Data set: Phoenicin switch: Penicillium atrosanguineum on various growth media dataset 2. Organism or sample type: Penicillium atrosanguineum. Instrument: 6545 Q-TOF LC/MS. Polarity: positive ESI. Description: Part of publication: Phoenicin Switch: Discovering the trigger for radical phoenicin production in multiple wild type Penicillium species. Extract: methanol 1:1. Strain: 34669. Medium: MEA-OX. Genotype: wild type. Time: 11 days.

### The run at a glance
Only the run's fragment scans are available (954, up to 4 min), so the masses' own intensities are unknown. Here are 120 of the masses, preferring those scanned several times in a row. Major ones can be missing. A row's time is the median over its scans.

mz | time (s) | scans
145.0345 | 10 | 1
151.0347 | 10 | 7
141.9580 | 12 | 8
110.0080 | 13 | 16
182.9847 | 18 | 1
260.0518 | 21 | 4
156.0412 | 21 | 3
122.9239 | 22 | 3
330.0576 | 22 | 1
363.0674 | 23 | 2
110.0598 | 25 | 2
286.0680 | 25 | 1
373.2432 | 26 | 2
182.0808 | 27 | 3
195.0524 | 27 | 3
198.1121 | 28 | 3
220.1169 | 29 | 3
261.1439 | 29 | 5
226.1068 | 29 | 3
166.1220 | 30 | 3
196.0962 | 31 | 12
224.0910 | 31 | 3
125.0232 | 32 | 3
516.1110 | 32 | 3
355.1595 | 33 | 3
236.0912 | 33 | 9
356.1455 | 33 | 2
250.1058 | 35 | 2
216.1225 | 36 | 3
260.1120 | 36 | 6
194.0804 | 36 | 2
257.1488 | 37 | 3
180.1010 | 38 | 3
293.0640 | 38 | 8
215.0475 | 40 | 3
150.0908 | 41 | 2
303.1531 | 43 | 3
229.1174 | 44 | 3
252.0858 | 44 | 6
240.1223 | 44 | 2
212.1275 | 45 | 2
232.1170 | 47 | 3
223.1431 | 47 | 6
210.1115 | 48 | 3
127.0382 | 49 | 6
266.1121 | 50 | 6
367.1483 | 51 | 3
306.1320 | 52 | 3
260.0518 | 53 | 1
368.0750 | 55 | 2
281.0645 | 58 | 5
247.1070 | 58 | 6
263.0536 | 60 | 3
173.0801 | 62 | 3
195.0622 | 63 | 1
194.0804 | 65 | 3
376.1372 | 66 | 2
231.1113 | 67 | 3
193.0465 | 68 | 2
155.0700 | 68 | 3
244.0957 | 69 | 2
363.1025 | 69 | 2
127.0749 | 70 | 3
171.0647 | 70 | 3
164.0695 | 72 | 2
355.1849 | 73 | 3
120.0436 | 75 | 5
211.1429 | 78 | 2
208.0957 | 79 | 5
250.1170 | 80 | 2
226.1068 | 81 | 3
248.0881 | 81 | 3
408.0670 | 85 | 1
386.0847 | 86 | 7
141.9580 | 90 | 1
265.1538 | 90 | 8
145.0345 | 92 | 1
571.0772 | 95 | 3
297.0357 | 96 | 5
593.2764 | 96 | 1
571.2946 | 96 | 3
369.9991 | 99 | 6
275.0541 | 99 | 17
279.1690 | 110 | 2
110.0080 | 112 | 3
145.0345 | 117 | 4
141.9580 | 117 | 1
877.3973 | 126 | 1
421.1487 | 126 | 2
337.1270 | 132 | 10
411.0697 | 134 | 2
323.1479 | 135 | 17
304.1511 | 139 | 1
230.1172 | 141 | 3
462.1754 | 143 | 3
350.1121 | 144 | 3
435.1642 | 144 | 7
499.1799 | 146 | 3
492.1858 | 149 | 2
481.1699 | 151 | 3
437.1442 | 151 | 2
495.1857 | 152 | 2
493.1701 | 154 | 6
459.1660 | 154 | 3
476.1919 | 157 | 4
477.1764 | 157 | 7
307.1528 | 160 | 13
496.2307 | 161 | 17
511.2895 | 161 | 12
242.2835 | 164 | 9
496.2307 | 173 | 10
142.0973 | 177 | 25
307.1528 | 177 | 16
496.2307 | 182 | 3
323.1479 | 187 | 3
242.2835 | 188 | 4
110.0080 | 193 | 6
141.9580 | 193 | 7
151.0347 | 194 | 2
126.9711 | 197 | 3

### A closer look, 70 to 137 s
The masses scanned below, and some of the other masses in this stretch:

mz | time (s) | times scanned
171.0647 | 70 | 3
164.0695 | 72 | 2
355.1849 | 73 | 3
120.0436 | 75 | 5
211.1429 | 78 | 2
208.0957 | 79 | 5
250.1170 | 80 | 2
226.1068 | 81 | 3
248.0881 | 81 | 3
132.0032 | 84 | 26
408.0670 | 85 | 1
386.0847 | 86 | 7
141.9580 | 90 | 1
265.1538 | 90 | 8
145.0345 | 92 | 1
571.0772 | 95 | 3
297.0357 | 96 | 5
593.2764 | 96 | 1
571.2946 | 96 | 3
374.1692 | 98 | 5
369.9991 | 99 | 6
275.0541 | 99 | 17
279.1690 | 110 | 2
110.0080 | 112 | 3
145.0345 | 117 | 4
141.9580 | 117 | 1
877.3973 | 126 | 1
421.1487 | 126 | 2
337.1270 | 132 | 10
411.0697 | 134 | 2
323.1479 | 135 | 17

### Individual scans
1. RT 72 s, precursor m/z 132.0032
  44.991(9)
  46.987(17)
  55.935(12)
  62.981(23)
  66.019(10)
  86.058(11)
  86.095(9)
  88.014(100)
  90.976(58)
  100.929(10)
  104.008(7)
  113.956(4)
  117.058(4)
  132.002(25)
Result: Reads as inorganic or metal-containing ion. A better scan would help confirm this. Confidence 0.78.

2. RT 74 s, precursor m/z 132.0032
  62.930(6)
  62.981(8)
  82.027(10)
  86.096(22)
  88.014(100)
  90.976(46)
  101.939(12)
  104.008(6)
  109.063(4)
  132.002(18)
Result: Probably not a sample metabolite as such: salt cluster ion, C3H4NO2Na2+. A better scan would help confirm this. Confidence 0.95.

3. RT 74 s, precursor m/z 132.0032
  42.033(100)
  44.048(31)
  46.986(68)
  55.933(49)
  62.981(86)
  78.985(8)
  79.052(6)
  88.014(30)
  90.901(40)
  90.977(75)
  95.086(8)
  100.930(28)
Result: Reads as inorganic or metal-containing ion. Confidence 0.80.

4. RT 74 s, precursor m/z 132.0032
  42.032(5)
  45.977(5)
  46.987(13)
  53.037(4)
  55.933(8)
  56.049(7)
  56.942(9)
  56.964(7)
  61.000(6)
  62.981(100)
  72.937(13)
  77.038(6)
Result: Reads as inorganic or metal-containing ion. Confidence 0.80.

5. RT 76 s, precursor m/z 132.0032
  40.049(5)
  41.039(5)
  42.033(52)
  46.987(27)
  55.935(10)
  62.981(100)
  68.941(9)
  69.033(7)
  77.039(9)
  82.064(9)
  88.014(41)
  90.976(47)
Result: Reads as inorganic or metal-containing ion. Confidence 0.80.

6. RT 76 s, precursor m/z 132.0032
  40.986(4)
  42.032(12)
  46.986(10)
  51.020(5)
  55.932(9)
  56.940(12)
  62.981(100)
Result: Reads as inorganic or metal-containing ion. Confidence 0.80.

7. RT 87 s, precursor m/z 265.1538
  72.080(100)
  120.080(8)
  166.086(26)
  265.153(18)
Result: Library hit: Valylphenylalanine; C14H20N2O3; [M+H]+; CC(C)C(N)C(=O)NC(Cc1ccccc1)C(=O)O. (Organic acids and derivatives / Carboxylic acids and derivatives).
Annotated peaks: 72.080 C4H10N+ valine immonium; 120.080 C8H10N+ phenylalanine immonium; 166.086 C9H12NO2+ (*NC(Cc1ccccc1)C(=O)O); 265.153 precursor

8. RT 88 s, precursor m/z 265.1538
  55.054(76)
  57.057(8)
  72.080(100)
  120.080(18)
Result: C14H20N2O3, seen as [M+H]+. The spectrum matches Valylphenylalanine, C(Cc1ccccc1)(NC(=O)C(N)C(C)C)C(=O)O (MSI level 2). (Organic acids and derivatives > Carboxylic acids and derivatives).
Annotated peaks: 55.054 C4H7+; 72.080 C4H10N+ valine immonium; 120.080 C8H10N+ phenylalanine immonium

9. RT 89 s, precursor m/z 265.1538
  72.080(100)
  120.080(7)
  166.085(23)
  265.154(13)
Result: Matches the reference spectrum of Valylphenylalanine. Formula C14H20N2O3, ion [M+H]+, structure CC(C)C(N)C(=O)NC(Cc1ccccc1)C(=O)O. Belongs to Organic acids and derivatives / Carboxylic acids and derivatives.
Annotated peaks: 72.080 C4H10N+ valine immonium; 120.080 C8H10N+ phenylalanine immonium; 166.085 C9H12NO2+ (*NC(Cc1ccccc1)C(=O)O); 265.154 precursor

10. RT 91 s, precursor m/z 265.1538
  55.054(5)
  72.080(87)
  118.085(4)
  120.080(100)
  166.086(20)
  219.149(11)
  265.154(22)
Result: Putatively Valylphenylalanine (C14H20N2O3, [M+H]+): CC(C)C(N)C(=O)NC(Cc1ccccc1)C(=O)O. Belongs to Carboxylic acids and derivatives.
Annotated peaks: 72.080 C4H10N+ valine immonium; 120.080 C8H10N+ phenylalanine immonium; 166.086 C9H12NO2+ (*NC(Cc1ccccc1)C(=O)O); 265.154 precursor

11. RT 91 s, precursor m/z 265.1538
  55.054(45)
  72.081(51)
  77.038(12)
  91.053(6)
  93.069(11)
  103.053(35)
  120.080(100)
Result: Formula C14H20N2O3, ion [M+H]+. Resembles Valylphenylalanine (CC(C)C(N)C(=O)NC(Cc1ccccc1)C(=O)O) but not peak for peak; possibly an isomer. Class: Organic acids and derivatives > Carboxylic acids and derivatives.
Annotated peaks: 55.054 C4H7+; 72.081 C4H10N+; 77.038 C6H5+; 91.053 C7H7+; 93.069 C7H9+; 103.053 C8H7+; 120.080 C8H10N+

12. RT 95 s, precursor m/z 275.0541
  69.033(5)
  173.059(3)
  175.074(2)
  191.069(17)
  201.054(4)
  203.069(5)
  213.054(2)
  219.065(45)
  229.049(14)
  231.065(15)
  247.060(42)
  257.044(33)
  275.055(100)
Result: Ion C14H11O6+, likely [M+H]+ of C14H10O6; structure open. Confidence 0.71.
Annotated peaks: 69.033 C4H5O+; 173.059 C11H9O2+; 175.074 C11H11O2+ (loss of C3O4); 191.069 C11H11O3+ (loss of C3O3); 201.054 C12H9O3+ (loss of C2H2O3); 203.069 C12H11O3+ (loss of C2O3); 213.054 C13H9O3+ (loss of CH2O3); 219.065 C12H11O4+ (loss of C2O2); 229.049 C13H9O4+ (loss of CH2O2); 231.065 C13H11O4+ (loss of CO2); 247.060 C13H11O5+ (loss of CO); 257.044 C14H9O5+ (loss of H2O); 275.055 precursor
Possible structures for C14H10O6 [M+H]+ (probability): 0.06 3,4,8,9-tetrahydroxy-1-methylbenzo[c]chromen-6-one, Cc1cc(O)c(O)c2oc(=O)c3cc(O)c(O)cc3c12; 0.04 3,4,9,10-tetrahydroxy-8-methylbenzo[c]chromen-6-one, Cc1cc2c(=O)oc3c(O)c(O)ccc3c2c(O)c1O; 0.04 1,2,3-trihydroxy-6-methoxyxanthen-9-one, COc1ccc2c(=O)c3c(O)c(O)c(O)cc3oc2c1; 0.86 not listed

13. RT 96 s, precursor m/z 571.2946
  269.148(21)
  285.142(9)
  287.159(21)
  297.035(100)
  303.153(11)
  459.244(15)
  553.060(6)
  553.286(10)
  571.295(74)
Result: Formula candidates: C26H43N4O10+, score 0.15. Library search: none.

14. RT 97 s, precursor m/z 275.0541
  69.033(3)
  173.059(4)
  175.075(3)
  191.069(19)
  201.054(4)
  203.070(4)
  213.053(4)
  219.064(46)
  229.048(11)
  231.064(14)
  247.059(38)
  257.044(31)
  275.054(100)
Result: Ion C14H11O6+, likely [M+H]+ of C14H10O6; structure open. Confidence 0.71.
Annotated peaks: 69.033 C4H5O+; 173.059 C11H9O2+; 175.075 C11H11O2+ (loss of C3O4); 191.069 C11H11O3+ (loss of C3O3); 201.054 C12H9O3+ (loss of C2H2O3); 203.070 C12H11O3+ (loss of C2O3); 213.053 C13H9O3+ (loss of CH2O3); 219.064 C12H11O4+ (loss of C2O2); 229.048 C13H9O4+ (loss of CH2O2); 231.064 C13H11O4+ (loss of CO2); 247.059 C13H11O5+ (loss of CO); 257.044 C14H9O5+ (loss of H2O); 275.054 precursor
Possible structures for C14H10O6 [M+H]+ (probability): 0.06 3,4,8,9-tetrahydroxy-1-methylbenzo[c]chromen-6-one, Cc1cc(O)c(O)c2oc(=O)c3cc(O)c(O)cc3c12; 0.04 3,4,9,10-tetrahydroxy-8-methylbenzo[c]chromen-6-one, Cc1cc2c(=O)oc3c(O)c(O)ccc3c2c(O)c1O; 0.04 1,2,3-trihydroxy-6-methoxyxanthen-9-one, COc1ccc2c(=O)c3c(O)c(O)c(O)cc3oc2c1; 0.86 not listed

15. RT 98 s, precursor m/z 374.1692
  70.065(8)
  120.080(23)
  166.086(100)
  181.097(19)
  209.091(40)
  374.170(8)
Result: Ion C19H24N3O5+, likely [M+H]+ of C19H23N3O5; structure open. Confidence 0.74.
Annotated peaks: 70.065 C4H8N+; 120.080 C8H10N+; 166.086 C9H12NO2+; 181.097 C9H13N2O2+; 209.091 C10H13N2O3+; 374.170 precursor
Possible structures for C19H23N3O5 [M+H]+ (probability): 0.12 O=C1CCC(C(=O)N2CCCC2C(=O)NC(Cc2ccccc2)C(=O)O)N1 (in silico); 0.05 O=C1CCC(C(=O)NC(Cc2ccccc2)C(=O)N2CCCC2C(=O)O)N1; 0.83 not listed

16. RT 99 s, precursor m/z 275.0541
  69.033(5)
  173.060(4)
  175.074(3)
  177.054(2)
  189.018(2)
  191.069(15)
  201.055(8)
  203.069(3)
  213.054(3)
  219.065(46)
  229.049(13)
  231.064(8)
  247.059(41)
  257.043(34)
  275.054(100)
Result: Ion C14H11O6+, likely [M+H]+ of C14H10O6; structure open. Confidence 0.71.
Annotated peaks: 69.033 C4H5O+; 173.060 C11H9O2+; 175.074 C11H11O2+ (loss of C3O4); 177.054 C10H9O3+ (loss of C4H2O3); 191.069 C11H11O3+ (loss of C3O3); 201.055 C12H9O3+ (loss of C2H2O3); 203.069 C12H11O3+ (loss of C2O3); 213.054 C13H9O3+ (loss of CH2O3); 219.065 C12H11O4+ (loss of C2O2); 229.049 C13H9O4+ (loss of CH2O2); 231.064 C13H11O4+ (loss of CO2); 247.059 C13H11O5+ (loss of CO); 257.043 C14H9O5+ (loss of H2O); 275.054 precursor
Possible structures for C14H10O6 [M+H]+ (probability): 0.06 3,4,8,9-tetrahydroxy-1-methylbenzo[c]chromen-6-one, Cc1cc(O)c(O)c2oc(=O)c3cc(O)c(O)cc3c12; 0.04 3,4,9,10-tetrahydroxy-8-methylbenzo[c]chromen-6-one, Cc1cc2c(=O)oc3c(O)c(O)ccc3c2c(O)c1O; 0.04 1,2,3-trihydroxy-6-methoxyxanthen-9-one, COc1ccc2c(=O)c3c(O)c(O)c(O)cc3oc2c1; 0.86 not listed

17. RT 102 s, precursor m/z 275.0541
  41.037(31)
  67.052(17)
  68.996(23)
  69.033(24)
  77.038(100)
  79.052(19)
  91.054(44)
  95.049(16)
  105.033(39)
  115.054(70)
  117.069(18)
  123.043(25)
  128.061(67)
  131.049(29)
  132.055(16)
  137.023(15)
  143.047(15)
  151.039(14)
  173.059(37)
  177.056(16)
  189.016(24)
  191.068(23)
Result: Tentative composition C14H11O6+. Confidence 0.74.
Annotated peaks: 41.037 C3H5+; 68.996 C3HO2+; 69.033 C4H5O+; 77.038 C6H5+; 79.052 C6H7+; 91.054 C7H7+; 95.049 C6H7O+; 105.033 C7H5O+; 115.054 C9H7+; 123.043 C7H7O2+; 131.049 C9H7O+; 137.023 C7H5O3+; 151.039 C8H7O3+; 173.059 C11H9O2+; 177.056 C10H9O3+ (loss of C4H2O3); 191.068 C11H11O3+ (loss of C3O3)

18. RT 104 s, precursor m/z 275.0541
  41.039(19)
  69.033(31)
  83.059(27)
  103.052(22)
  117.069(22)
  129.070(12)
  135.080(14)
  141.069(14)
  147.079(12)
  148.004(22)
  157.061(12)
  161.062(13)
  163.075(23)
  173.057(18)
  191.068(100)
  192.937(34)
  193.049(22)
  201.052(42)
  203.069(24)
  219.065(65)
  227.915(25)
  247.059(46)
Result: Ion formula C14H11O6+; adduct and structure open. Confidence 0.96.
Annotated peaks: 41.039 C3H5+; 69.033 C4H5O+; 129.070 C10H9+; 141.069 C11H9+; 191.068 C11H11O3+ (loss of C3O3); 193.049 C10H9O4+ (loss of C4H2O2); 201.052 C12H9O3+ (loss of C2H2O3); 203.069 C12H11O3+ (loss of C2O3); 219.065 C12H11O4+ (loss of C2O2); 247.059 C13H11O5+ (loss of CO)

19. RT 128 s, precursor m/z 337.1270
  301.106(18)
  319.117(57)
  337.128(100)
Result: Ion C17H21O7+, likely [M+H]+ of C17H20O7; structure open. Confidence 0.96.
Annotated peaks: 301.106 C17H17O5+ (loss of 2 H2O); 319.117 C17H19O6+ (loss of H2O); 337.128 precursor

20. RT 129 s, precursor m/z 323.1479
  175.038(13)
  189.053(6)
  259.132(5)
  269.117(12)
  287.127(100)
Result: Ion C17H23O6+, likely [M+H]+ of C17H22O6; structure open. Confidence 0.92.
Annotated peaks: 175.038 C10H7O3+; 189.053 C11H9O3+; 259.132 C16H19O3+ (loss of CH2O2 + H2O); 269.117 C17H17O3+ (loss of 3 H2O); 287.127 C17H19O4+ (loss of 2 H2O)

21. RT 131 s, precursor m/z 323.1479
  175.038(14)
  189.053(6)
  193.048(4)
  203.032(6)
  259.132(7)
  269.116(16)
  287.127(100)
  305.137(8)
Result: Ion C17H23O6+, likely [M+H]+ of C17H22O6; structure open. Confidence 0.93.
Annotated peaks: 175.038 C10H7O3+; 189.053 C11H9O3+; 193.048 C10H9O4+; 259.132 C16H19O3+ (loss of CH2O2 + H2O); 269.116 C17H17O3+ (loss of 3 H2O); 287.127 C17H19O4+ (loss of 2 H2O); 305.137 C17H21O5+ (loss of H2O)

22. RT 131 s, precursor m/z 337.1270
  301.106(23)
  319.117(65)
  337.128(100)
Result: Ion C17H21O7+, likely [M+H]+ of C17H20O7; structure open. Confidence 0.96.
Annotated peaks: 301.106 C17H17O5+ (loss of 2 H2O); 319.117 C17H19O6+ (loss of H2O); 337.128 precursor

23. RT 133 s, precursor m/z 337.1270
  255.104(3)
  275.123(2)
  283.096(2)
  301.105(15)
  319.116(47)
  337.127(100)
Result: Ion C17H21O7+, likely [M+H]+ of C17H20O7; structure open. Confidence 0.96.
Annotated peaks: 283.096 C17H15O4+ (loss of 3 H2O); 301.105 C17H17O5+ (loss of 2 H2O); 319.116 C17H19O6+ (loss of H2O); 337.127 precursor

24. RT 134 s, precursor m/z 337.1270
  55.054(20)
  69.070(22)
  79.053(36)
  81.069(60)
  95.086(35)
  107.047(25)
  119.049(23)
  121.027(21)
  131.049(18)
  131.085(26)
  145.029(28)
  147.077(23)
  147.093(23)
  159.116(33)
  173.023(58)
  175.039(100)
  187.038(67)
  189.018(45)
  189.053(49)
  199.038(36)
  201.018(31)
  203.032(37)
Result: Ion C17H21O7+, likely [M+H]+ of C17H20O7; structure open. Confidence 0.90.
Annotated peaks: 55.054 C4H7+; 69.070 C5H9+; 79.053 C6H7+; 81.069 C6H9+; 95.086 C7H11+; 119.049 C8H7O+; 121.027 C7H5O2+; 131.049 C9H7O+; 131.085 C10H11+; 145.029 C9H5O2+; 159.116 C12H15+; 175.039 C10H7O3+; 187.038 C11H7O3+; 189.053 C11H9O3+; 203.032 C11H7O4+

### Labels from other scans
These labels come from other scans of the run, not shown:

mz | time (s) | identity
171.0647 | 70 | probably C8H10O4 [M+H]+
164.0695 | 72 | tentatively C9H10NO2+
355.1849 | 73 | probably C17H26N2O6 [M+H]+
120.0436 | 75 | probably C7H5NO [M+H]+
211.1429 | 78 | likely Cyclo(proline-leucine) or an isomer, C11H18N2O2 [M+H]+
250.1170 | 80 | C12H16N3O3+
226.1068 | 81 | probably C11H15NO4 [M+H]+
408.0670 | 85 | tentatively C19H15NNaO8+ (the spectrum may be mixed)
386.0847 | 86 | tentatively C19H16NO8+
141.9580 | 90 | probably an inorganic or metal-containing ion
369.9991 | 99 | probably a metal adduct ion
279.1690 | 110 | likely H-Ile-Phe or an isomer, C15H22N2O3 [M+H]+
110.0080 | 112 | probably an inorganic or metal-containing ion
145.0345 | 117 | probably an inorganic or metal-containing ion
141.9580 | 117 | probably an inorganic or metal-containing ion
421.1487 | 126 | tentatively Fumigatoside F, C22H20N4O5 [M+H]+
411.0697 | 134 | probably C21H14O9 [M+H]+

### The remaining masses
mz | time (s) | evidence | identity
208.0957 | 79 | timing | probably [M+H-H2O]+ of the molecule that gives 226.1068 (C11H15NO4)
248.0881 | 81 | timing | probably [M+Na]+ of the molecule that gives 226.1068 (C11H15NO4)
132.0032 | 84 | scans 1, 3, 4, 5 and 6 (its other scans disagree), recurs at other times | probably an inorganic or metal-containing ion (perhaps background, or a peak's tail)
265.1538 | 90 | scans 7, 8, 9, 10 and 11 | putatively Valylphenylalanine, C14H20N2O3 [M+H]+
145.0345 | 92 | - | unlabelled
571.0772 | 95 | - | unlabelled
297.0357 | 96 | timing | probably [M+Na]+ of the molecule that gives 275.0541 (C14H10O6)
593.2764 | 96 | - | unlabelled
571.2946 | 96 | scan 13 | unlabelled
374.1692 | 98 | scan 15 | probably C19H23N3O5 [M+H]+
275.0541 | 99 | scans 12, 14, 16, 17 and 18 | probably C14H10O6 [M+H]+
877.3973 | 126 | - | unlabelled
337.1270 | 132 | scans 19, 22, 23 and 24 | probably C17H20O7 [M+H]+
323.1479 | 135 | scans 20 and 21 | probably C17H22O6 [M+H]+

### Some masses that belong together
- At 81 s, 3 masses probably come from one molecule, C11H15NO4: 226.1068 [M+H]+, 248.0881 [M+Na]+ and 208.0957 [M+H-H2O]+.
- At 99 s, 2 masses probably come from one molecule, C14H10O6: 275.0541 [M+H]+ and 297.0357 [M+Na]+.